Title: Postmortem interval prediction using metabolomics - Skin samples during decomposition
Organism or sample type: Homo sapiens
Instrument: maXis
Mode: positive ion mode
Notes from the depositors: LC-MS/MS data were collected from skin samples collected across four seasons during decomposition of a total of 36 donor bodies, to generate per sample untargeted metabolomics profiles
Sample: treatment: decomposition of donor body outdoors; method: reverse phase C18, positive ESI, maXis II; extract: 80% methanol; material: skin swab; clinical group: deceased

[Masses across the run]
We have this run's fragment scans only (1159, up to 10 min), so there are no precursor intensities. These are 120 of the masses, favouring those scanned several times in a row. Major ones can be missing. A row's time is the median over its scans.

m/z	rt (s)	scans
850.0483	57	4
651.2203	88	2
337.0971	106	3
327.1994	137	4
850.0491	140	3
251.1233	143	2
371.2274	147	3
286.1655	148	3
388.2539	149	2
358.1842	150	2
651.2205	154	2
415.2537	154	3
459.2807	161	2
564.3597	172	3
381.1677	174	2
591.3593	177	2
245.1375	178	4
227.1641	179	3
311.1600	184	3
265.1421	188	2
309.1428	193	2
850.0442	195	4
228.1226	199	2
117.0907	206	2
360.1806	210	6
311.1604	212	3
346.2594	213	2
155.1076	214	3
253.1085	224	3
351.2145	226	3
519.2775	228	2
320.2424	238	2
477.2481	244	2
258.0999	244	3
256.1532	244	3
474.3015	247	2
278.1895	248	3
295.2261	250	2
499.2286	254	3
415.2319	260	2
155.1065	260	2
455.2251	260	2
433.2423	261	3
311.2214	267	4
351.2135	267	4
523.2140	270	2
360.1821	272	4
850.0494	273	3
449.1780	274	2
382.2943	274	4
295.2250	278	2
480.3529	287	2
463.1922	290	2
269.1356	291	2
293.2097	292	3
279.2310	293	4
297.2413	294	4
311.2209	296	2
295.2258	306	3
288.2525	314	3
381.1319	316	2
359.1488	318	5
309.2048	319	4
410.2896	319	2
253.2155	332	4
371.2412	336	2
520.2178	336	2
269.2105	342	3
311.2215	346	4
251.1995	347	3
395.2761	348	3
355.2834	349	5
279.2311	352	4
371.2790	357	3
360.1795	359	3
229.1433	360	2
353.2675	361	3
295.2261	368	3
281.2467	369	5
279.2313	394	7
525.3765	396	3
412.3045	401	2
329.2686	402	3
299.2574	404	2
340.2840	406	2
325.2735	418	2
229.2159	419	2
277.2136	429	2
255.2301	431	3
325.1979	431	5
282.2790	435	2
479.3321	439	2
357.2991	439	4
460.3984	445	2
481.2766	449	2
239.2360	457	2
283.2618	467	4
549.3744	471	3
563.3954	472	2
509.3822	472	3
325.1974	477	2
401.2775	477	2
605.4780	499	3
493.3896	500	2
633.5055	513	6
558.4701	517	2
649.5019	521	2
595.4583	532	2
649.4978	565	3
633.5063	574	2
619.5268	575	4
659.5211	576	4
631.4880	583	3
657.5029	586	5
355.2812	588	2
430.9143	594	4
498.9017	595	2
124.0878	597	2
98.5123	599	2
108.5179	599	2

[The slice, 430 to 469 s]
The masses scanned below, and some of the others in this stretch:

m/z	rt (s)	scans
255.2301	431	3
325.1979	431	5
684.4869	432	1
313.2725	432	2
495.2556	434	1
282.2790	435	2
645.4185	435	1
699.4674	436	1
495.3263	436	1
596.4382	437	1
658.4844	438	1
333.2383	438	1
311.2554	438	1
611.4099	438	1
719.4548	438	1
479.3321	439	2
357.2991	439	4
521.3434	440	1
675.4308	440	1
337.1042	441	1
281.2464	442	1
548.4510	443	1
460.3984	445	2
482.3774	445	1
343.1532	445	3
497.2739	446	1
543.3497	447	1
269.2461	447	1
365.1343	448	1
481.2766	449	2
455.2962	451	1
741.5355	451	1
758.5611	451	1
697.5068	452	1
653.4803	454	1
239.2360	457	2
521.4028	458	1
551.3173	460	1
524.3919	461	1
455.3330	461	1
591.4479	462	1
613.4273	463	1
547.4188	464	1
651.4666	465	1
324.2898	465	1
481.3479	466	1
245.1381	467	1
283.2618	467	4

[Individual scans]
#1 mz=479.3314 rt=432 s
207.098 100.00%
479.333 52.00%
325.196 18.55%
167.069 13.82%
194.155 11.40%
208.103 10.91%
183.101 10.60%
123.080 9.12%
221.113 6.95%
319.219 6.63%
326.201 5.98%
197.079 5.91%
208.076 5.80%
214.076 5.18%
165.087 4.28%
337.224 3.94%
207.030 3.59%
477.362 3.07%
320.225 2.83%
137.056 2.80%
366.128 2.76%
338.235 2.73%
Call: C26H48NaO6+; most likely C26H48O6 as [M+Na]+. No structure assigned. Confidence 0.80.
Assigned peaks:
- 123.080 = C8H11O+
- 207.098 = C10H16NaO3+
- 221.113 = C11H18NaO3+
- 325.196 = C16H30NaO5+ (C10H18O lost)
- 479.333 = C26H48NaO6+ precursor

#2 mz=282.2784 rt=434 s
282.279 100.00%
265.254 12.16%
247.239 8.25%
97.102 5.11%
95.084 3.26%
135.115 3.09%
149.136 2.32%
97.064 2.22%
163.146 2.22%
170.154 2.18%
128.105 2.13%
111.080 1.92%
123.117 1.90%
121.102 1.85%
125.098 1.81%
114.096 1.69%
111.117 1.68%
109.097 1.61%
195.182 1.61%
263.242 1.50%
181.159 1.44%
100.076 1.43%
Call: Likely the lipid FA 18:1 amide (C18H35NO, [M+H]+). Confidence 0.89.
Assigned peaks:
- 97.064 = C6H9O+ (C12H27N lost)
- 97.102 = C7H13+ (C11H23NO lost)
- 100.076 = C5H10NO+ (C13H26 lost)
- 111.080 = C7H11O+ (C11H25N lost)
- 111.117 = C8H15+ (C10H21NO lost)
- 121.102 = C9H13+
- 123.117 = C9H15+ (C9H21NO lost)
- 125.098 = C8H13O+ (C10H23N lost)
- 135.115 = C10H15+
- 170.154 = C10H20NO+ (C8H16 lost)
- 181.159 = C12H21O+ (C6H15N lost)
- 265.254 = C18H33O+ (NH3 lost)
- 282.279 = C18H36NO+ precursor

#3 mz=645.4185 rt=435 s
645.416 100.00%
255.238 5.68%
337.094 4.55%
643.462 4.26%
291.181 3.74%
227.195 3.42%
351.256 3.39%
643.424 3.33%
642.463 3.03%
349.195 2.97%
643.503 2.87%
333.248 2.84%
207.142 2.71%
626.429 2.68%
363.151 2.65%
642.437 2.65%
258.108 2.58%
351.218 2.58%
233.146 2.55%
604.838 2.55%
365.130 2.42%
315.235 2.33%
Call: Tentative composition C32H62NaO11+. This ion alone may not settle the call.

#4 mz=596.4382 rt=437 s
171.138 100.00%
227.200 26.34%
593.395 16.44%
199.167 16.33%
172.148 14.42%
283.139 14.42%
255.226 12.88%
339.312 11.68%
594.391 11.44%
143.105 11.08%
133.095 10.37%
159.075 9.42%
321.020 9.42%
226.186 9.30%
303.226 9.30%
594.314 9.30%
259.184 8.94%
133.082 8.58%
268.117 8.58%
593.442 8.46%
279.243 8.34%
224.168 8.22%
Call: C30H62NO10+; most likely C30H58O10 as [M+NH4]+. No structure assigned. A better scan would help confirm this. Confidence 0.89.
Assigned peaks:
- 171.138 = C10H19O2+
- 199.167 = C12H23O2+
- 227.200 = C14H27O2+
- 268.117 = C13H18NO5+
- 283.139 = C11H23O8+
Structure candidates for C30H58O10 [M+NH4]+, most likely first:
- CCCCCCCC(=O)OCCOCCOCCOCCOCCOCCOCCOC(=O)CCCCCCC, p=42%
- CCCCCCCCCC(=O)OCCOCCOCCOCCOCCOCCOCCOC(=O)CCCCC, p=18%
- CCCCCCCC(=O)OCCOCCOCCOCCOCCOCCOCCOC(=O)C(CC)CCCC, p=3%
- not listed, p=37%

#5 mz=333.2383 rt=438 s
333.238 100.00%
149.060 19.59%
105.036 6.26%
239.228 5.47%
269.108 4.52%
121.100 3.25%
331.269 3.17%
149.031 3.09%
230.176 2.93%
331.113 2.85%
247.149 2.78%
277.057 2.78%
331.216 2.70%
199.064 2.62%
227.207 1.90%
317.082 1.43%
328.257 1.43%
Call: Ion formula C19H34NaO3+; adduct and structure open. This ion alone may not settle the call.

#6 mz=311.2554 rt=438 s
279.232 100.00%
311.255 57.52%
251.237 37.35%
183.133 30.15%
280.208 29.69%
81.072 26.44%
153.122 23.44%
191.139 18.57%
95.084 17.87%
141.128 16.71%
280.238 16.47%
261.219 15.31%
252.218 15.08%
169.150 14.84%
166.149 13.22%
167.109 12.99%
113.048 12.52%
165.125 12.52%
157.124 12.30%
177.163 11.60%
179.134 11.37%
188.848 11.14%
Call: Tentative composition C19H35O3+. A better scan would help confirm this.

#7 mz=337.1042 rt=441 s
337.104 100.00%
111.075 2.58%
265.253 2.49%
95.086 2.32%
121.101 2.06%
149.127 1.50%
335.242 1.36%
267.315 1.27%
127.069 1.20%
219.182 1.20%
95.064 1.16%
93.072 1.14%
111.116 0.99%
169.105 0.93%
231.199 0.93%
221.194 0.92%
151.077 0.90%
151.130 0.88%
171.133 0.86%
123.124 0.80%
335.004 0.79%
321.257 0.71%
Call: Ion formula C18H18NaO5+; adduct and structure open. This ion alone may not settle the call.

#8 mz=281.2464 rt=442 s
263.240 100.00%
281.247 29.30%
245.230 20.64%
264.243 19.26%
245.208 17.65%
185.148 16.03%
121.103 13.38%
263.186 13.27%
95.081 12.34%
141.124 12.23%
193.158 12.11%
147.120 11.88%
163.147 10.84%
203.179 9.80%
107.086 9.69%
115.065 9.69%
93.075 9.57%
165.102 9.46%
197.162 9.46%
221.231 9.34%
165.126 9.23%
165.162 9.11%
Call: Tentative composition C18H33O2+. Some main peaks are unassigned, so the spectrum may be mixed.

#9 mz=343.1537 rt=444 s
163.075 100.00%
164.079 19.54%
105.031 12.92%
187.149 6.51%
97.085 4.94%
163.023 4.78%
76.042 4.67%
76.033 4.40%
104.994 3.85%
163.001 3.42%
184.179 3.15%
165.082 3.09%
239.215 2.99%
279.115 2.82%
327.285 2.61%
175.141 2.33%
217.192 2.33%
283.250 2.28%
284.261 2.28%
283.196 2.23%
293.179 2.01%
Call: Likely Di(propylene glycol) dibenzoate, CC(COCC(C)OC(=O)c1ccccc1)OC(=O)c1ccccc1 (C20H22O5, [M+H]+). A better scan would help confirm this. Confidence 0.78.
Assigned peaks:
- 163.075 = C10H11O2+ (C10H12O3 lost)
- 187.149 = C14H19+ (C6H4O5 lost)
Structure candidates for C20H22O5 [M+H]+, most likely first:
- Di(propylene glycol) dibenzoate, CC(COCC(C)OC(=O)c1ccccc1)OC(=O)c1ccccc1, p=78%
- 3-(3-benzoyloxypropoxy)propyl benzoate, O=C(OCCCOCCCOC(=O)c1ccccc1)c1ccccc1, p=3%
- not listed, p=19%

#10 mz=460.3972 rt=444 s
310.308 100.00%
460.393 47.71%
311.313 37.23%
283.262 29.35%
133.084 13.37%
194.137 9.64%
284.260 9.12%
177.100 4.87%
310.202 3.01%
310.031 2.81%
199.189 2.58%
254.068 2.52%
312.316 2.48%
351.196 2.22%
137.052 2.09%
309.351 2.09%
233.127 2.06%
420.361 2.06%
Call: Tentatively CCCCCCCCCCCCCCCCCC(=O)NCCOCCOCCOCCO or a related isomer (C26H53NO5, [M+H]+). Confidence 0.56. Likely class: Carboxylic acids and derivatives.
Assigned peaks:
- 194.137 = C8H20NO4+
- 283.262 = C18H35O2+ (C8H19NO3 lost)
- 284.260 = C17H34NO2+ (C9H20O3 lost)
- 310.308 = C20H40NO+ (C6H14O4 lost)

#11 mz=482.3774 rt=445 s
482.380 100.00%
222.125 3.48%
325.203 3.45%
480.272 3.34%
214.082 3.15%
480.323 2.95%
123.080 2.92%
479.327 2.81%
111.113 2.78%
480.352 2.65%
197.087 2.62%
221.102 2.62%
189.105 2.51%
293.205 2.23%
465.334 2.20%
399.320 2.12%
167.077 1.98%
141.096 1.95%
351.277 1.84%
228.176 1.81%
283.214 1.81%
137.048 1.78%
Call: Comes out with scan 10, and together they fit one molecule, C26H53NO5, as [M+H]+ there and [M+Na]+ here. So this ion is probably C26H53NNaO5+.

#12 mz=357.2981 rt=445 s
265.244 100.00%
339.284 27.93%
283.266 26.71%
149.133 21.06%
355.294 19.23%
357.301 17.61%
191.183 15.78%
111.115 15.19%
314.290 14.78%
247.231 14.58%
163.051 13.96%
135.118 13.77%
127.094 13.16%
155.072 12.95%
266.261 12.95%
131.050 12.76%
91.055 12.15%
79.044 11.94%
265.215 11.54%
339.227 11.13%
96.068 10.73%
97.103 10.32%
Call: Tentative composition C21H41O4+. Some main peaks are unassigned, so the spectrum may be mixed.

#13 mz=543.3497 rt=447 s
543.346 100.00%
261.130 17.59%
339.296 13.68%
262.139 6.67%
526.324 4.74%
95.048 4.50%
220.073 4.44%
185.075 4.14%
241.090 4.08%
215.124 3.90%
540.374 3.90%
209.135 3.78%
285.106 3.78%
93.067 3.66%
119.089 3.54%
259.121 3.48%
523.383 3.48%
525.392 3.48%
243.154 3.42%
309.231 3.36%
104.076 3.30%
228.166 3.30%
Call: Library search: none. No confident formula. Mass differences fit NH3 to 526.324.

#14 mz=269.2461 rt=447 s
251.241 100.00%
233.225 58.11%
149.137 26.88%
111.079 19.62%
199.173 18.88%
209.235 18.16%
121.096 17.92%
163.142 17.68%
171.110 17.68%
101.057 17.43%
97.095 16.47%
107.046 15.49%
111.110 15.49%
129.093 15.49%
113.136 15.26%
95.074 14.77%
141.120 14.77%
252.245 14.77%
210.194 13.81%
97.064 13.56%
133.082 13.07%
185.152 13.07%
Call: Ion formula C17H33O2+; adduct and structure open. Some main peaks are unassigned, so the spectrum may be mixed.

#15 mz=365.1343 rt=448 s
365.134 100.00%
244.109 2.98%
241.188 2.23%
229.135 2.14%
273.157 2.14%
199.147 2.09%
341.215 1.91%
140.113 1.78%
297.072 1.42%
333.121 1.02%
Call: Tentative composition C20H22NaO5+. This ion alone may not settle the call.

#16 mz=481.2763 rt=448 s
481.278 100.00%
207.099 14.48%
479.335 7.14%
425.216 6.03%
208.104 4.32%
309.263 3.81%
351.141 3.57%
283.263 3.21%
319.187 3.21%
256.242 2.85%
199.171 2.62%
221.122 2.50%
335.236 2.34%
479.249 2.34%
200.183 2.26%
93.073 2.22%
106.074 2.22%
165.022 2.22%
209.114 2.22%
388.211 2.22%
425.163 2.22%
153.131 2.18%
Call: Tentative composition C24H42NaO8+. This ion alone may not settle the call. Confidence 0.77.
Assigned peaks:
- 199.171 = C12H23O2+
- 209.114 = C10H18NaO3+
- 283.263 = C18H35O2+ (C6H7NaO6 lost)
- 319.187 = C17H28NaO4+ (C7H14O4 lost)
- 351.141 = C16H24NaO7+ (C8H18O lost)
- 425.216 = C20H34NaO8+ (C4H8 lost)
- 481.278 = C24H42NaO8+ precursor

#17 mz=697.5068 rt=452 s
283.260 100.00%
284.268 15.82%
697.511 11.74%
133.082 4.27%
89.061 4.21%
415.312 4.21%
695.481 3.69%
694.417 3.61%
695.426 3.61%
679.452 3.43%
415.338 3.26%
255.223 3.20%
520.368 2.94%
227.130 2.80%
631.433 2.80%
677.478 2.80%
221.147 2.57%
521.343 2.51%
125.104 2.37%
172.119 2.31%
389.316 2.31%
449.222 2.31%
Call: Tentative composition C36H73O12+. This ion alone may not settle the call. Some main peaks are unassigned, so the spectrum may be mixed.

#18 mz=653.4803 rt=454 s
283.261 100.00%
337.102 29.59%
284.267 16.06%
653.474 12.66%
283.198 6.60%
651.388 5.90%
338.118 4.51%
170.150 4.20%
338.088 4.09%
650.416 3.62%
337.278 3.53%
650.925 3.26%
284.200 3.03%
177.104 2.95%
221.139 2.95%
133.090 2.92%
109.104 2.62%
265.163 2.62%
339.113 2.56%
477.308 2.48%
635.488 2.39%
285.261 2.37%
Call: Tentatively CCCCCCCCCCCCCCCC(=O)OCCOCCOCCOCCOCCOCCOCCOCCOCCO or a related isomer (C34H68O11, [M+H]+). A better scan would help confirm this. Confidence 0.58.
Assigned peaks:
- 283.261 = C18H35O2+

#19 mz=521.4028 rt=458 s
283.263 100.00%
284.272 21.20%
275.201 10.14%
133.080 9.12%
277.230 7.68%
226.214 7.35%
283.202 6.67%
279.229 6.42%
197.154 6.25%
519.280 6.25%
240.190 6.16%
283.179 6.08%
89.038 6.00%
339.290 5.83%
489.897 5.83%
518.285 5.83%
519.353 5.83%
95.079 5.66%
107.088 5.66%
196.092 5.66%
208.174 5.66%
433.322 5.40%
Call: Tentative composition C28H57O8+. Confidence 0.57.
Assigned peaks:
- 89.038 = C7H5+
- 197.154 = C12H21O2+
- 275.201 = C18H27O2+
- 279.229 = C18H31O2+
- 283.263 = C18H35O2+
Structure candidates for C28H56O8 [M+H]+, most likely first:
- CCCCCCCCCCCCCCCC(=O)OCCOCCOCCOCCOCCOCCO, p=31%
- not listed, p=69%

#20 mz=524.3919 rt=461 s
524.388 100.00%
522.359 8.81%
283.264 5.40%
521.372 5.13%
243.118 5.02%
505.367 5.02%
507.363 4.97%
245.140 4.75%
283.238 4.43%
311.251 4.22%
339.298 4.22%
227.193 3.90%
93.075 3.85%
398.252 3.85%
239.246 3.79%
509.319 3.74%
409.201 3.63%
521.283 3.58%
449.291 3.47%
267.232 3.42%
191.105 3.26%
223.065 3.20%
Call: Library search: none. No confident formula. Mass differences fit NH3 to 507.363.

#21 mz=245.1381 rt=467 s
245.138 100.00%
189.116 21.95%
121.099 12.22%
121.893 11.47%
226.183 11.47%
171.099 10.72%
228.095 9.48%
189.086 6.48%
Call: Tentative composition C12H21O5+. A better scan would help confirm this.

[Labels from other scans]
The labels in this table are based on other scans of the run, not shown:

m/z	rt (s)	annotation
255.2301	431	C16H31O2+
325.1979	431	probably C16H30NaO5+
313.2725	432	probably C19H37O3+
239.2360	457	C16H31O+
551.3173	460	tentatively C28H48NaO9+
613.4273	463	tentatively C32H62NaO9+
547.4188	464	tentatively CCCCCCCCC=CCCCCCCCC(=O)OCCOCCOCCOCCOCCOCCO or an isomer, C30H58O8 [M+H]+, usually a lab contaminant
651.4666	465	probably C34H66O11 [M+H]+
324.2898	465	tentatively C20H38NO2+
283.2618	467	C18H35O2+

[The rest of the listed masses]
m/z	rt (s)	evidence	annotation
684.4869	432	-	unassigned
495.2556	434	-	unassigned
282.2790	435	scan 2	likely FA 18:1 amide, C18H35NO [M+H]+, usually a lab contaminant
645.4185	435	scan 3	tentatively C32H62NaO11+
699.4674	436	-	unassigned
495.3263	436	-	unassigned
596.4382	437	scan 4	probably C30H58O10 [M+NH4]+
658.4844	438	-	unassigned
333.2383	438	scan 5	probably C19H34NaO3+
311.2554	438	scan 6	tentatively C19H35O3+
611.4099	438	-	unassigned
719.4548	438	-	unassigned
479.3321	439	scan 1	probably C26H48O6 [M+Na]+
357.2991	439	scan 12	tentatively C21H41O4+ (the spectrum may be mixed)
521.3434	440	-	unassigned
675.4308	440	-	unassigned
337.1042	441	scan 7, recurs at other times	probably C18H18NaO5+ (perhaps background, or a peak's tail)
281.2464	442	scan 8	tentatively C18H33O2+ (the spectrum may be mixed)
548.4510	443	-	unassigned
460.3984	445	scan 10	tentatively CCCCCCCCCCCCCCCCCC(=O)NCCOCCOCCOCCO or an isomer, C26H53NO5 [M+H]+, usually a lab contaminant
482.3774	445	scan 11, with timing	probably [M+Na]+ of the molecule that gives 460.3984 (tentatively CCCCCCCCCCCCCCCCCC(=O)NCCOCCOCCOCCO or an isomer), usually a lab contaminant
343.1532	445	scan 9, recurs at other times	likely Di(propylene glycol) dibenzoate, C20H22O5 [M+H]+, usually a lab contaminant (perhaps background, or a peak's tail)
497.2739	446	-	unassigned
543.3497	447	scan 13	unassigned
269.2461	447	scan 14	probably C17H33O2+ (the spectrum may be mixed)
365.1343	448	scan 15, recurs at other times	tentatively C20H22NaO5+ (perhaps background, or a peak's tail)
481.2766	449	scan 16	tentatively C24H42NaO8+
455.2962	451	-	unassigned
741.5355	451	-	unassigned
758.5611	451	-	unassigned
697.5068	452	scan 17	tentatively C36H73O12+ (the spectrum may be mixed)
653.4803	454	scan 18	tentatively CCCCCCCCCCCCCCCC(=O)OCCOCCOCCOCCOCCOCCOCCOCCOCCO or an isomer, C34H68O11 [M+H]+, usually a lab contaminant
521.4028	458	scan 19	tentatively C28H57O8+
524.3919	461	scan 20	unassigned
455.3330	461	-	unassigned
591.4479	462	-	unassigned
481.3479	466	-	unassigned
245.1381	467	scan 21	tentatively C12H21O5+

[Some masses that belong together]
- At 445 s, 2 masses probably come from one molecule, tentatively CCCCCCCCCCCCCCCCCC(=O)NCCOCCOCCOCCO or an isomer (C26H53NO5), usually a lab contaminant: 460.3984 [M+H]+ and 482.3774 [M+Na]+.